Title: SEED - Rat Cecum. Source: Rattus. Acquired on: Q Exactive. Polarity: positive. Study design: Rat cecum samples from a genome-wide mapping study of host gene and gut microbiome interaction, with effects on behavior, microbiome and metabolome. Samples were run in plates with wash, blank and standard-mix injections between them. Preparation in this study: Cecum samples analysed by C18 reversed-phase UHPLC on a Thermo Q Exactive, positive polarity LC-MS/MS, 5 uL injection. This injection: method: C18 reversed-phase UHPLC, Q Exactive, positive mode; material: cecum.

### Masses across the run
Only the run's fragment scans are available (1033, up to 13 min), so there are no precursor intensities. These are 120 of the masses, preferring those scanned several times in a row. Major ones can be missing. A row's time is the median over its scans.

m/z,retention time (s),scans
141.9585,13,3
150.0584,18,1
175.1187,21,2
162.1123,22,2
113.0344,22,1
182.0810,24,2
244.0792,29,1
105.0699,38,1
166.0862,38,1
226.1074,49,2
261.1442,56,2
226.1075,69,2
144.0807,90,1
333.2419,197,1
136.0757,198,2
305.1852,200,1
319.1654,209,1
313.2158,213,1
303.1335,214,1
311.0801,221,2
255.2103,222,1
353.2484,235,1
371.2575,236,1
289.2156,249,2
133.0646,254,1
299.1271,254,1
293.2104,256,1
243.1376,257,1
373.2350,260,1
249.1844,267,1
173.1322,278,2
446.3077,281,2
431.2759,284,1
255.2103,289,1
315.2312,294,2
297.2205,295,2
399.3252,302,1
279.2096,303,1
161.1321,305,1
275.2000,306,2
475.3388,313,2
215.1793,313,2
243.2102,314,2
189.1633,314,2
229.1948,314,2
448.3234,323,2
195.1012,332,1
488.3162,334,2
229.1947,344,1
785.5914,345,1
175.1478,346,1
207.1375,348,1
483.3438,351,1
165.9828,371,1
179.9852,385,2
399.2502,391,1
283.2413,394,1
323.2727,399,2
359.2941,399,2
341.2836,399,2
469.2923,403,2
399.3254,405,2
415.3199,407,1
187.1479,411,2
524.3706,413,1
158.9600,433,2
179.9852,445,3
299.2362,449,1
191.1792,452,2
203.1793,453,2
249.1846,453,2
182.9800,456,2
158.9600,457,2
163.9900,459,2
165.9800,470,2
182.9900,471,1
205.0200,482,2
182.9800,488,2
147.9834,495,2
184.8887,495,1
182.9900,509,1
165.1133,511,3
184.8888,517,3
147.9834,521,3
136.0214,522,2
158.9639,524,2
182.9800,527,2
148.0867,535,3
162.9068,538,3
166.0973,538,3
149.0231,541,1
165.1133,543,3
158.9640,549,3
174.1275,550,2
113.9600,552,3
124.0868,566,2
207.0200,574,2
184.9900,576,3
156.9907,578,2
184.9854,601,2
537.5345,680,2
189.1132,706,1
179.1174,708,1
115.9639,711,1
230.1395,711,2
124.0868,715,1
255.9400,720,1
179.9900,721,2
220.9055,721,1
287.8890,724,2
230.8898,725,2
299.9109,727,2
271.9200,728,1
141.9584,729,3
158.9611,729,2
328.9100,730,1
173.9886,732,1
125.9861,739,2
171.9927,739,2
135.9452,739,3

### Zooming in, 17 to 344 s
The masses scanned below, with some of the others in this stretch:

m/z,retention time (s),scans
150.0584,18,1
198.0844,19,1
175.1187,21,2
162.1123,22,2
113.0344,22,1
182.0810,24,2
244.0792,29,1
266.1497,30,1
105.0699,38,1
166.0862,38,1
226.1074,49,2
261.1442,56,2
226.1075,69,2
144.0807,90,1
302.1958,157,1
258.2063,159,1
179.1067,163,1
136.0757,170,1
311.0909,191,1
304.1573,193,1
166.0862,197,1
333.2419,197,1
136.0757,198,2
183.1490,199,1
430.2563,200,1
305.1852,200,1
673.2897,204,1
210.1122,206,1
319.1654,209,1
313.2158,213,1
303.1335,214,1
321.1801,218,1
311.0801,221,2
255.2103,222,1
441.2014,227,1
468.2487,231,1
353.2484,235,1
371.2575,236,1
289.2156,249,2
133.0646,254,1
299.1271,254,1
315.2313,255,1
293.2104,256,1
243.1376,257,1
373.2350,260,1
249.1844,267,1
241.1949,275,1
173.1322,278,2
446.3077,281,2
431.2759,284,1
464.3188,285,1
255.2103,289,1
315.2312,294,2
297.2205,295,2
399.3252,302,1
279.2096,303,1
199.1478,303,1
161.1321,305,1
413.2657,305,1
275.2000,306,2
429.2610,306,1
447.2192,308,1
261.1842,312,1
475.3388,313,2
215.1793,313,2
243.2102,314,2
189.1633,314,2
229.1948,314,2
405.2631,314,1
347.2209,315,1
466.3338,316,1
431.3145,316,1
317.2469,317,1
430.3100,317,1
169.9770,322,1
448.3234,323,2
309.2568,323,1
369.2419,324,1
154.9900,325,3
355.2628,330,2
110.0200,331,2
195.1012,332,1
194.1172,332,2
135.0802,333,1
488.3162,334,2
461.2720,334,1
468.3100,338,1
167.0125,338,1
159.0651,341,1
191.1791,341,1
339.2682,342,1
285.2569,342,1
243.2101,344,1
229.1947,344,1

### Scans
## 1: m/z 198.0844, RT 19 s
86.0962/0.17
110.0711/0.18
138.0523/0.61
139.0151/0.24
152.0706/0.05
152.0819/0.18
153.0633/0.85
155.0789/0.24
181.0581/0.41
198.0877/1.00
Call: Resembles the [M+Na]+ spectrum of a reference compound (CCCNC(CCCNC(N)=O)C(=O)O, m/z 240.1319); the precursor differs by -C3H6. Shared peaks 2, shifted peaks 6. That gives C6H13N3O3 ([M+Na]+). The link is tentative.
Assigned peaks: 138.0523 = C5H9NNaO2+ (CH4N2O lost); 153.0633 = C5H10N2NaO2+ (CH3NO lost); 155.0789 = C5H12N2NaO2+ (HNCO lost); 181.0581 = C6H10N2NaO3+ (NH3 lost)

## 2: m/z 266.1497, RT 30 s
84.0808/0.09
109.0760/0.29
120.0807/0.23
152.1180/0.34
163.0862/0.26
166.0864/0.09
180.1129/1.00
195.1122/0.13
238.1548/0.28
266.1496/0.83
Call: Best ion formula, uncertain: C13H20N3O3+. This ion alone may not settle the call.
Assigned peaks: 84.0808 = C5H10N+ (C8H10N2O3 lost); 109.0760 = C6H9N2+ (C7H11NO3 lost); 120.0807 = C8H10N+ (C5H10N2O3 lost); 152.1180 = C8H14N3+ (C5H6O3 lost); 163.0862 = C9H11N2O+ (C4H9NO2 lost); 166.0864 = C9H12NO2+ (C4H8N2O lost); 180.1129 = C9H14N3O+ (C4H6O2 lost); 195.1122 = C10H15N2O2+ (C3H5NO lost); 238.1548 = C12H20N3O2+ (CO lost); 266.1496 = precursor

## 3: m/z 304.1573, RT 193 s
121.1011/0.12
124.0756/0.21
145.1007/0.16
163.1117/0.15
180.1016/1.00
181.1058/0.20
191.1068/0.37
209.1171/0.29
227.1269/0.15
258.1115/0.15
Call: Composition C14H26NO4S+; not identified further.
Assigned peaks: 121.1011 = C9H13+ (C5H13NO4S lost); 145.1007 = C11H13+; 163.1117 = C11H15O+; 180.1016 = C10H14NO2+; 191.1068 = C12H15O2+; 209.1171 = C12H17O3+; 227.1269 = C12H19O4+ (C2H7NS lost)

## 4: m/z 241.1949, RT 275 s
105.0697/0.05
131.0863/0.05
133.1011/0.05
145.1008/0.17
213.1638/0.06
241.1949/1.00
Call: Composition C18H25+; not identified further.
Assigned peaks: 105.0697 = C8H9+ (C10H16 lost); 131.0863 = C10H11+ (C8H14 lost); 133.1011 = C10H13+ (C8H12 lost); 145.1008 = C11H13+ (C7H12 lost); 213.1638 = C16H21+ (C2H4 lost); 241.1949 = precursor

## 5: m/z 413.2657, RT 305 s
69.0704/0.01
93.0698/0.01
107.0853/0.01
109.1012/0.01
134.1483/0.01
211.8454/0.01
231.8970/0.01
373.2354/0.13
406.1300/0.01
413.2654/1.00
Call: Best ion formula, uncertain: C24H38NaO4+.
Assigned peaks: 69.0704 = C5H9+; 93.0698 = C7H9+; 107.0853 = C8H11+; 109.1012 = C8H13+; 373.2354 = C21H34NaO4+ (C3H4 lost); 413.2654 = precursor

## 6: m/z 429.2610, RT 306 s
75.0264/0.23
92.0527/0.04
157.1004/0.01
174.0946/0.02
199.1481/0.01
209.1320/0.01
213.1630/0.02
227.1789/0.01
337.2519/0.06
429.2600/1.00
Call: Best ion formula, uncertain: C24H38NaO5+. A better scan would help confirm this.

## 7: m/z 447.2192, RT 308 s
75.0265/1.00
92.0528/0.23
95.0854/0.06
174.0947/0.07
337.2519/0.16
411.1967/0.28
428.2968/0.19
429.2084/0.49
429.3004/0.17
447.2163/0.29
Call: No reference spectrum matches. No formula scored well. Neutral losses: H2O to 429.2084. Small ions: 95.0854 C7H11+.

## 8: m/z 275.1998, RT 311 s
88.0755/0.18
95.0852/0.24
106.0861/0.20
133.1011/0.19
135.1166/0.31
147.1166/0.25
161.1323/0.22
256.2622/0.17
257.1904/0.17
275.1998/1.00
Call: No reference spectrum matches. No formula scored well. Neutral losses: H2O to 257.1904. Small ions: 161.1323 C12H17+, 147.1166 C11H15+, 135.1166 C10H15+, 133.1011 C10H13+, 95.0852 C7H11+.

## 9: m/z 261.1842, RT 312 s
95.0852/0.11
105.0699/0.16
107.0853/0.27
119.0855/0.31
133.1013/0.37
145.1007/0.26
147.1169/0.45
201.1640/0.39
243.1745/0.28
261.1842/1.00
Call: Composition C17H25O2+; not identified further.
Assigned peaks: 95.0852 = C7H11+ (C10H14O2 lost); 105.0699 = C8H9+ (C9H16O2 lost); 107.0853 = C8H11+ (C9H14O2 lost); 119.0855 = C9H11+ (C8H14O2 lost); 133.1013 = C10H13+ (C7H12O2 lost); 145.1007 = C11H13+ (C6H12O2 lost); 147.1169 = C11H15+ (C6H10O2 lost); 201.1640 = C15H21+ (C2H4O2 lost); 243.1745 = C17H23O+ (H2O lost); 261.1842 = precursor

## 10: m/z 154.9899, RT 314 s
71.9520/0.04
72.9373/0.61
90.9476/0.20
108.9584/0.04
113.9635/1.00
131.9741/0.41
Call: Reads as inorganic or metal-containing ion.

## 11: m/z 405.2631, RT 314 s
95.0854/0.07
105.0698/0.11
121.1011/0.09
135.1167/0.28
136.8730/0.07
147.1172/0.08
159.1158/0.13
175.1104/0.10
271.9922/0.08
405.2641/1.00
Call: Composition C24H37O5+; not identified further.
Assigned peaks: 95.0854 = C7H11+; 105.0698 = C8H9+; 121.1011 = C9H13+; 135.1167 = C10H15+; 147.1172 = C11H15+; 159.1158 = C12H15+; 405.2641 = precursor
Possible structures for C24H36O5 [M+H]+ (probability): CC(=O)OC1CCC2(C)C(CCC34CC5CC(OC5(C)C3OC(C)=O)C24)C1(C)C (9%); CC(=O)OC1CC2CC3(CCC4C(C)(C)C(OC(C)=O)CCC4(C)C13)C(=O)C2C (5%); CC(=O)OCC1(C)CCCC2(C)C1CCC13CC(CC(OC(C)=O)C21)C1(C)OC31 (5%); other (81%)

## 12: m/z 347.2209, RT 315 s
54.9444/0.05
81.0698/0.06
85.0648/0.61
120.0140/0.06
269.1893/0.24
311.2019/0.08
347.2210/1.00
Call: Likely formula C21H30O4 ([M+H]+, ion C21H31O4+). Class: Steroids and steroid derivatives.
Assigned peaks: 81.0698 = C6H9+; 85.0648 = C5H9O+; 269.1893 = C19H25O+ (C2H6O3 lost); 347.2210 = precursor
Possible structures for C21H30O4 [M+H]+ (probability): CC(=O)C1CCC2C3=CC(=O)C4CC(O)C(O)CC4(C)C3CCC12C (7%); CC(=O)C1CCC2C3C(=O)C=C4CC(O)CCC4(C)C3C(O)CC12C (7%); 6beta,11alpha-Dihydroxyprogesterone, CC(=O)C1CCC2C3CC(O)C4=CC(=O)CCC4(C)C3C(O)CC12C (6%); CC(=O)C1CCC2C3CC(O)C4=CC(=O)CCC4(C)C3(O)CCC12C (6%); CC(=O)C1CCC2C3CC(O)C4=CC(=O)CC(O)C4(C)C3CCC12C (3%); other (71%)

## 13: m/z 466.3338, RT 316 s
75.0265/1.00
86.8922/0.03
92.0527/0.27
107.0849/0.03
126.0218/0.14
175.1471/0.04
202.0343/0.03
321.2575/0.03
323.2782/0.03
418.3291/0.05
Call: [M+H]+ of C27H47NO3S; a weak lead is CSCCNC(=O)CCC(C)C1CCC2C3C(O)CC4CC(O)CCC4(C)C3CCC12C or something close to it. Class: Steroids and steroid derivatives.
Assigned peaks: 75.0265 = C3H7S+; 92.0527 = C3H10NS+; 126.0218 = C2H8NO3S+
Possible structures for C27H47NO3S [M+H]+ (probability): CSCCNC(=O)CCC(C)C1CCC2C3C(O)CC4CC(O)CCC4(C)C3CCC12C (20%); CSCCNC(=O)CCC(C)C1CCC2C3CCC4CC(O)CCC4(C)C3CC(O)C12C (8%); CSCCNC(=O)CCC(C)C1CCC2C3CC(O)C4CC(O)CCC4(C)C3CCC12C (in silico) (5%); other (67%)

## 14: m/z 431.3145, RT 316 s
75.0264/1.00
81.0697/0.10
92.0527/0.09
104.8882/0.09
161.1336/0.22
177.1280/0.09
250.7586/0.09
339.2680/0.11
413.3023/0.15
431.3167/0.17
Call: Composition C27H43O4+; not identified further. A better scan would help confirm this. Much of the strong signal is not assigned to this ion.

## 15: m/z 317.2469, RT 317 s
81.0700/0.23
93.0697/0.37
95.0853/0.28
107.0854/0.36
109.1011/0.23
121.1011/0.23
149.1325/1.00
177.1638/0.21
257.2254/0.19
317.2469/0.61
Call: Composition C21H33O2+; not identified further.
Assigned peaks: 81.0700 = C6H9+; 93.0697 = C7H9+; 95.0853 = C7H11+; 107.0854 = C8H11+; 109.1011 = C8H13+; 121.1011 = C9H13+ (C12H20O2 lost); 149.1325 = C11H17+ (C10H16O2 lost); 177.1638 = C13H21+ (C8H12O2 lost); 257.2254 = C19H29+ (C2H4O2 lost); 317.2469 = precursor

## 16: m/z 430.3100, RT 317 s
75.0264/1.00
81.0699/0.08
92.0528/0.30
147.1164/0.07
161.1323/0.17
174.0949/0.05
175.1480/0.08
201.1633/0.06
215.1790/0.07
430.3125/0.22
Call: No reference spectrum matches. No formula scored well. Small ions: 161.1323 C12H17+, 147.1164 C11H15+, 81.0699 C6H9+.

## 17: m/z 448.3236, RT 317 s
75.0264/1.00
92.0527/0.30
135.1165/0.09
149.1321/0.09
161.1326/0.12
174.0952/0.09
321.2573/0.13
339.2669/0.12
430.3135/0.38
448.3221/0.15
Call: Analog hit: Met-CDCA | CSCCC(NC(=O)CCC(C)C1CCC2C3C(O)CC4CC(O)CCC4(C)C3CCC12C)C(=O)O | [M+H-H2O]+ | delta -58.0055 | -C2H2O2. (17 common, 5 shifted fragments) That gives C27H46NO2S+. The link is tentative.
Assigned peaks: 75.0264 = C3H7S+; 92.0527 = C3H10NS+; 135.1165 = C10H15+; 149.1321 = C11H17+; 161.1326 = C12H17+; 174.0952 = C8H16NOS+; 321.2573 = C24H33+; 339.2669 = C24H35O+; 430.3135 = C27H44NOS+ (H2O lost); 448.3221 = precursor

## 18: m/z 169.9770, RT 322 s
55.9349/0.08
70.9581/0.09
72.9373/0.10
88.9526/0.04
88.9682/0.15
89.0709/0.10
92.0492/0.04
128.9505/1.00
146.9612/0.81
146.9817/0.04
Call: Reads as inorganic or metal-containing ion.

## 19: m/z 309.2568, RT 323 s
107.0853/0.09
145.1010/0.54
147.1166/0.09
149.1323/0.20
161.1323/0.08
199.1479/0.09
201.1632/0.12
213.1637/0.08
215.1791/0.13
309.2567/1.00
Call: Composition C23H33+; not identified further. Possibly formed in the source.
Assigned peaks: 107.0853 = C8H11+; 145.1010 = C11H13+ (C12H20 lost); 147.1166 = C11H15+ (C12H18 lost); 149.1323 = C11H17+ (C12H16 lost); 161.1323 = C12H17+ (C11H16 lost); 199.1479 = C15H19+ (C8H14 lost); 201.1632 = C15H21+ (C8H12 lost); 213.1637 = C16H21+ (C7H12 lost); 215.1791 = C16H23+ (C7H10 lost); 309.2567 = precursor

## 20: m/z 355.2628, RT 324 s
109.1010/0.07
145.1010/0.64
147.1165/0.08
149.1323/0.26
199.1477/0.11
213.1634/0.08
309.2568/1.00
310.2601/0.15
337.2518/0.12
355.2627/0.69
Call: Composition C24H35O2+; not identified further. Class: Steroids and steroid derivatives.
Assigned peaks: 109.1010 = C8H13+; 145.1010 = C11H13+; 147.1165 = C11H15+; 149.1323 = C11H17+; 199.1477 = C15H19+ (C9H16O2 lost); 213.1634 = C16H21+ (C8H14O2 lost); 309.2568 = C23H33+ (CH2O2 lost); 337.2518 = C24H33O+ (H2O lost); 355.2627 = precursor

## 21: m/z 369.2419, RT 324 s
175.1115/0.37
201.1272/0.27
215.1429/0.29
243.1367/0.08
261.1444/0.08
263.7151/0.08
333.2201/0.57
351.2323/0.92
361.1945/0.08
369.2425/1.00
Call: Composition C24H33O3+; not identified further.
Assigned peaks: 175.1115 = C12H15O+ (C12H18O2 lost); 201.1272 = C14H17O+ (C10H16O2 lost); 215.1429 = C15H19O+ (C9H14O2 lost); 333.2201 = C24H29O+ (2 H2O lost); 351.2323 = C24H31O2+ (H2O lost); 369.2425 = precursor

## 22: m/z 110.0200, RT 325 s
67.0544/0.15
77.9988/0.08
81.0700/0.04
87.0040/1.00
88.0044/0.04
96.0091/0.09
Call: Reads as inorganic or metal-containing ion. A better scan would help confirm this.

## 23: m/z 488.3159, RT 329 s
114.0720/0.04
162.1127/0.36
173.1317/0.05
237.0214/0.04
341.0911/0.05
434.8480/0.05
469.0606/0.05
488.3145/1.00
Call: [M+Na]+ of C27H47NO3S; a weak lead is CSCCNC(=O)CCC(C)C1CCC2C3C(O)CC4CC(O)CCC4(C)C3CCC12C or something close to it. Class: Steroids and steroid derivatives. This ion alone may not settle the call.
Assigned peaks: 162.1127 = C7H16NO3+; 173.1317 = C13H17+; 488.3145 = precursor

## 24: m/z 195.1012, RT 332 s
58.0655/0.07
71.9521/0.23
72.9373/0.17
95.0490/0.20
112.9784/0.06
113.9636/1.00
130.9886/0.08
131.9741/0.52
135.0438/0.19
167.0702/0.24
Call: Likely formula C11H14O3 ([M+H]+, ion C11H15O3+). Much of the strong signal is not assigned to this ion.

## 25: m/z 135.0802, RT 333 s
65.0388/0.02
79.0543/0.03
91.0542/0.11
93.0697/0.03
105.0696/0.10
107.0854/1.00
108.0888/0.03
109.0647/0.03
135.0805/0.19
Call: Composition C9H11O+; not identified further. Class: Benzene and substituted derivatives.
Assigned peaks: 91.0542 = C7H7+ (C2H4O lost); 105.0696 = C8H9+ (CH2O lost); 107.0854 = C8H11+ (CO lost); 135.0805 = precursor

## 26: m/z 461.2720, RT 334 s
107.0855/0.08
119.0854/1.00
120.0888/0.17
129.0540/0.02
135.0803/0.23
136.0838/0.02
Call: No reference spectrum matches. No formula scored well. Small ions: 135.0803 C9H11O+, 119.0854 C9H11+, 107.0855 C8H11+.

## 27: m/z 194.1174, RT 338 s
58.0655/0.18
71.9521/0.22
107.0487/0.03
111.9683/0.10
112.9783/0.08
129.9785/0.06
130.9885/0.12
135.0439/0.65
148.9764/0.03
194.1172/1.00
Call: Likely formula C11H16NO2 ([M]+, ion C11H16NO2+).
Assigned peaks: 58.0655 = C3H8N+ (C8H8O2 lost); 107.0487 = C7H7O+ (C4H9NO lost); 135.0439 = C8H7O2+ (C3H9N lost); 194.1172 = precursor
Possible structures for C11H16NO2 [M]+ (probability): (4-carboxyphenyl)methyl-trimethylazanium, C[N+](C)(C)Cc1ccc(C(=O)O)cc1 (48%); (3-carboxyphenyl)methyl-trimethylazanium, C[N+](C)(C)Cc1cccc(C(=O)O)c1 (3%); other (49%)

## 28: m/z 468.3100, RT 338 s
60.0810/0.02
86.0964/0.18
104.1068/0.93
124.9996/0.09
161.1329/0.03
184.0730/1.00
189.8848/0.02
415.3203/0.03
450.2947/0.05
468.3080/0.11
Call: Composition C22H47NO7P+; not identified further. Class: Glycerophospholipids.
Assigned peaks: 86.0964 = C5H12N+; 104.1068 = C5H14NO+; 124.9996 = C2H6O4P+; 184.0730 = C5H15NO4P+; 468.3080 = precursor

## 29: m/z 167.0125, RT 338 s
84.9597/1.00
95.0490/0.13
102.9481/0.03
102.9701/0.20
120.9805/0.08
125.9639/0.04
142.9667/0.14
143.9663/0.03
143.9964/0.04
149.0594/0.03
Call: Reads as inorganic or metal-containing ion.

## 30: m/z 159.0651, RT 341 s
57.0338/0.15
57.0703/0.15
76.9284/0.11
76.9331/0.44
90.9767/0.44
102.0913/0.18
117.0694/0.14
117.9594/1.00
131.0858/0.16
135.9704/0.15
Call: Reads as inorganic or metal-containing ion. A better scan would help confirm this.

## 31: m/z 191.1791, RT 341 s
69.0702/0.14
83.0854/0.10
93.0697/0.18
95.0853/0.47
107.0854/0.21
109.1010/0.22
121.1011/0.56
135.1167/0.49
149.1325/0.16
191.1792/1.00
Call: Composition C14H23+; not identified further.
Assigned peaks: 69.0702 = C5H9+ (C9H14 lost); 83.0854 = C6H11+ (C8H12 lost); 93.0697 = C7H9+ (C7H14 lost); 95.0853 = C7H11+ (C7H12 lost); 107.0854 = C8H11+ (C6H12 lost); 109.1010 = C8H13+ (C6H10 lost); 121.1011 = C9H13+ (C5H10 lost); 135.1167 = C10H15+ (C4H8 lost); 149.1325 = C11H17+ (C3H6 lost); 191.1792 = precursor

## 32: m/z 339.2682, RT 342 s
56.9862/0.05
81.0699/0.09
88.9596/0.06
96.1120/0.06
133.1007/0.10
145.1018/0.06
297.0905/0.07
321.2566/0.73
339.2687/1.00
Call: Best ion formula, uncertain: C24H35O+.
Assigned peaks: 81.0699 = C6H9+; 133.1007 = C10H13+; 145.1018 = C11H13+ (C13H22O lost); 321.2566 = C24H33+ (H2O lost); 339.2687 = precursor
Possible structures for C24H34O [M+H]+ (probability): CC12CCC3C(CCC4CC(=C5C=CC=C5)CCC43C)C1CCC2O (26%); C=C1CC2(CC)C(CCC23OC(C)C3=C)C2CCC3C=CCCC3C12 (7%); Cc1ccc2c(c1)CCC1C3CCC4(C)CCC(O)CC34CCC21C (6%); other (61%)

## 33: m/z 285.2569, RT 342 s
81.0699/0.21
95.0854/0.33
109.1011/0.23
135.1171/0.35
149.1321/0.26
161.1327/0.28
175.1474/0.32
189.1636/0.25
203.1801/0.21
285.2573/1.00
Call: Composition C21H33+; not identified further. Class: Steroids and steroid derivatives.
Assigned peaks: 81.0699 = C6H9+; 95.0854 = C7H11+ (C14H22 lost); 109.1011 = C8H13+ (C13H20 lost); 135.1171 = C10H15+ (C11H18 lost); 149.1321 = C11H17+ (C10H16 lost); 161.1327 = C12H17+ (C9H16 lost); 175.1474 = C13H19+ (C8H14 lost); 189.1636 = C14H21+ (C7H12 lost); 203.1801 = C15H23+ (C6H10 lost); 285.2573 = precursor
Possible structures (probability): pregnanediol, CC(O)C1CCC2C3CCC4CC(O)CCC4(C)C3CCC12C as [M+H-2H2O]+ (46%); 5alpha-pregnene-3beta-ol, C=CC1CCC2C3CCC4CC(O)CCC4(C)C3CCC12C as [M+H-H2O]+ (4%); other (50%)

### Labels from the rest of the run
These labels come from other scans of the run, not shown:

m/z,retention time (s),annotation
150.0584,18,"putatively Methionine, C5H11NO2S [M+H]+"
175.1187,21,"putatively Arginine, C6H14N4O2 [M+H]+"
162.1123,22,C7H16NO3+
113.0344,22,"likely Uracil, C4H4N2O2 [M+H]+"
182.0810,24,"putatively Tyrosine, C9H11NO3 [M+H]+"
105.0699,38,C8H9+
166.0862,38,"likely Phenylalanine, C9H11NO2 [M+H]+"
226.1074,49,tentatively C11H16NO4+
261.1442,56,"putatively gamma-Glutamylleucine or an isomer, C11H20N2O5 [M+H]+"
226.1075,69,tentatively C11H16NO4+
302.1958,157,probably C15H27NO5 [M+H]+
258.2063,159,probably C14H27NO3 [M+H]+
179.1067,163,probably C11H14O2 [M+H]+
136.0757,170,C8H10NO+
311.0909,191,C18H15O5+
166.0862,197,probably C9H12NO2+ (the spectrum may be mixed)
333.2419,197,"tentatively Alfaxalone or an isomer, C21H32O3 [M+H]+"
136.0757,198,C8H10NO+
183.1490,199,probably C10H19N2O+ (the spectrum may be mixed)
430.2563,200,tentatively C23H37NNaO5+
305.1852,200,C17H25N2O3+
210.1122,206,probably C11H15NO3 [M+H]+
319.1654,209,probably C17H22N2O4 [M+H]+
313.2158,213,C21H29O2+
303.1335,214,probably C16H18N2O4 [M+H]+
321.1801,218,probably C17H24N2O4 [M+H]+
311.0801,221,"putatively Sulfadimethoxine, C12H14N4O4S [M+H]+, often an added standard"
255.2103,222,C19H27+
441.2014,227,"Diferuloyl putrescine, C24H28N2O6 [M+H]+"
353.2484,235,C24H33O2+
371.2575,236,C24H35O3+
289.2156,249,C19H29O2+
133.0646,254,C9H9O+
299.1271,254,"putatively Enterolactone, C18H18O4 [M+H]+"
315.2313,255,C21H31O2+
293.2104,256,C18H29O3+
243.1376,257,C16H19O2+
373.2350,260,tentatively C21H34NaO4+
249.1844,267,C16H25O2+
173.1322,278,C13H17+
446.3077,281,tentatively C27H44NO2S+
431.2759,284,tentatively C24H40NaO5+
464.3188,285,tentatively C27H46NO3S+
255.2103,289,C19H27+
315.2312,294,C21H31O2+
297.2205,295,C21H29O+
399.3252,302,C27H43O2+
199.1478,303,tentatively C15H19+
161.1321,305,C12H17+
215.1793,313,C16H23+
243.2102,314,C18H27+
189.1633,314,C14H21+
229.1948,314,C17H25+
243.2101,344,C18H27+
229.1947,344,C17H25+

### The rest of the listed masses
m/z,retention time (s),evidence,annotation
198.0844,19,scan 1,probably C6H13N3O3 [M+Na]+
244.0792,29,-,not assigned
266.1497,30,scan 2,tentatively C13H20N3O3+
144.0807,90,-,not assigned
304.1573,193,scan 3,C14H26NO4S+
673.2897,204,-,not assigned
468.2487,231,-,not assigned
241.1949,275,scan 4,C18H25+
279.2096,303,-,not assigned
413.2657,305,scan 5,tentatively C24H38NaO4+
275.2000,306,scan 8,not assigned
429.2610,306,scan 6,tentatively C24H38NaO5+
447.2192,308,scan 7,not assigned
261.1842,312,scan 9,C17H25O2+
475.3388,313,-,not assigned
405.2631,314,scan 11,C24H37O5+
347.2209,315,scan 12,probably C21H30O4 [M+H]+
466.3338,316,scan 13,"tentatively CSCCNC(=O)CCC(C)C1CCC2C3C(O)CC4CC(O)CCC4(C)C3CCC12C or an isomer, C27H47NO3S [M+H]+"
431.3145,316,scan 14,probably C27H43O4+ (the spectrum may be mixed)
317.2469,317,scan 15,C21H33O2+
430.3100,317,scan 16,not assigned
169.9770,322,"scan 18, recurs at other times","probably an inorganic or metal-containing ion (perhaps background, or a peak's tail)"
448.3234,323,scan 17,C27H46NO2S+
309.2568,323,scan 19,probably C23H33+
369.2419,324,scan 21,C24H33O3+
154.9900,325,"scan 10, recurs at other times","probably an inorganic or metal-containing ion (perhaps background, or a peak's tail)"
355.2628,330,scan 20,C24H35O2+
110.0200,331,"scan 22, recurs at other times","probably an inorganic or metal-containing ion (perhaps background, or a peak's tail)"
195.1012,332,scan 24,probably C11H14O3 [M+H]+ (the spectrum may be mixed)
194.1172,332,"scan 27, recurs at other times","probably C11H16NO2 [M]+ (perhaps background, or a peak's tail)"
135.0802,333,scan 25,C9H11O+
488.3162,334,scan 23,"tentatively CSCCNC(=O)CCC(C)C1CCC2C3C(O)CC4CC(O)CCC4(C)C3CCC12C or an isomer, C27H47NO3S [M+Na]+"
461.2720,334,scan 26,not assigned
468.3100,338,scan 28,C22H47NO7P+
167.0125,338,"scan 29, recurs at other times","probably an inorganic or metal-containing ion (perhaps background, or a peak's tail)"
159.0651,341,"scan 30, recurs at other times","probably an inorganic or metal-containing ion (perhaps background, or a peak's tail)"
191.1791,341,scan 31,C14H23+
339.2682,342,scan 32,tentatively C24H35O+
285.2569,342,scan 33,C21H33+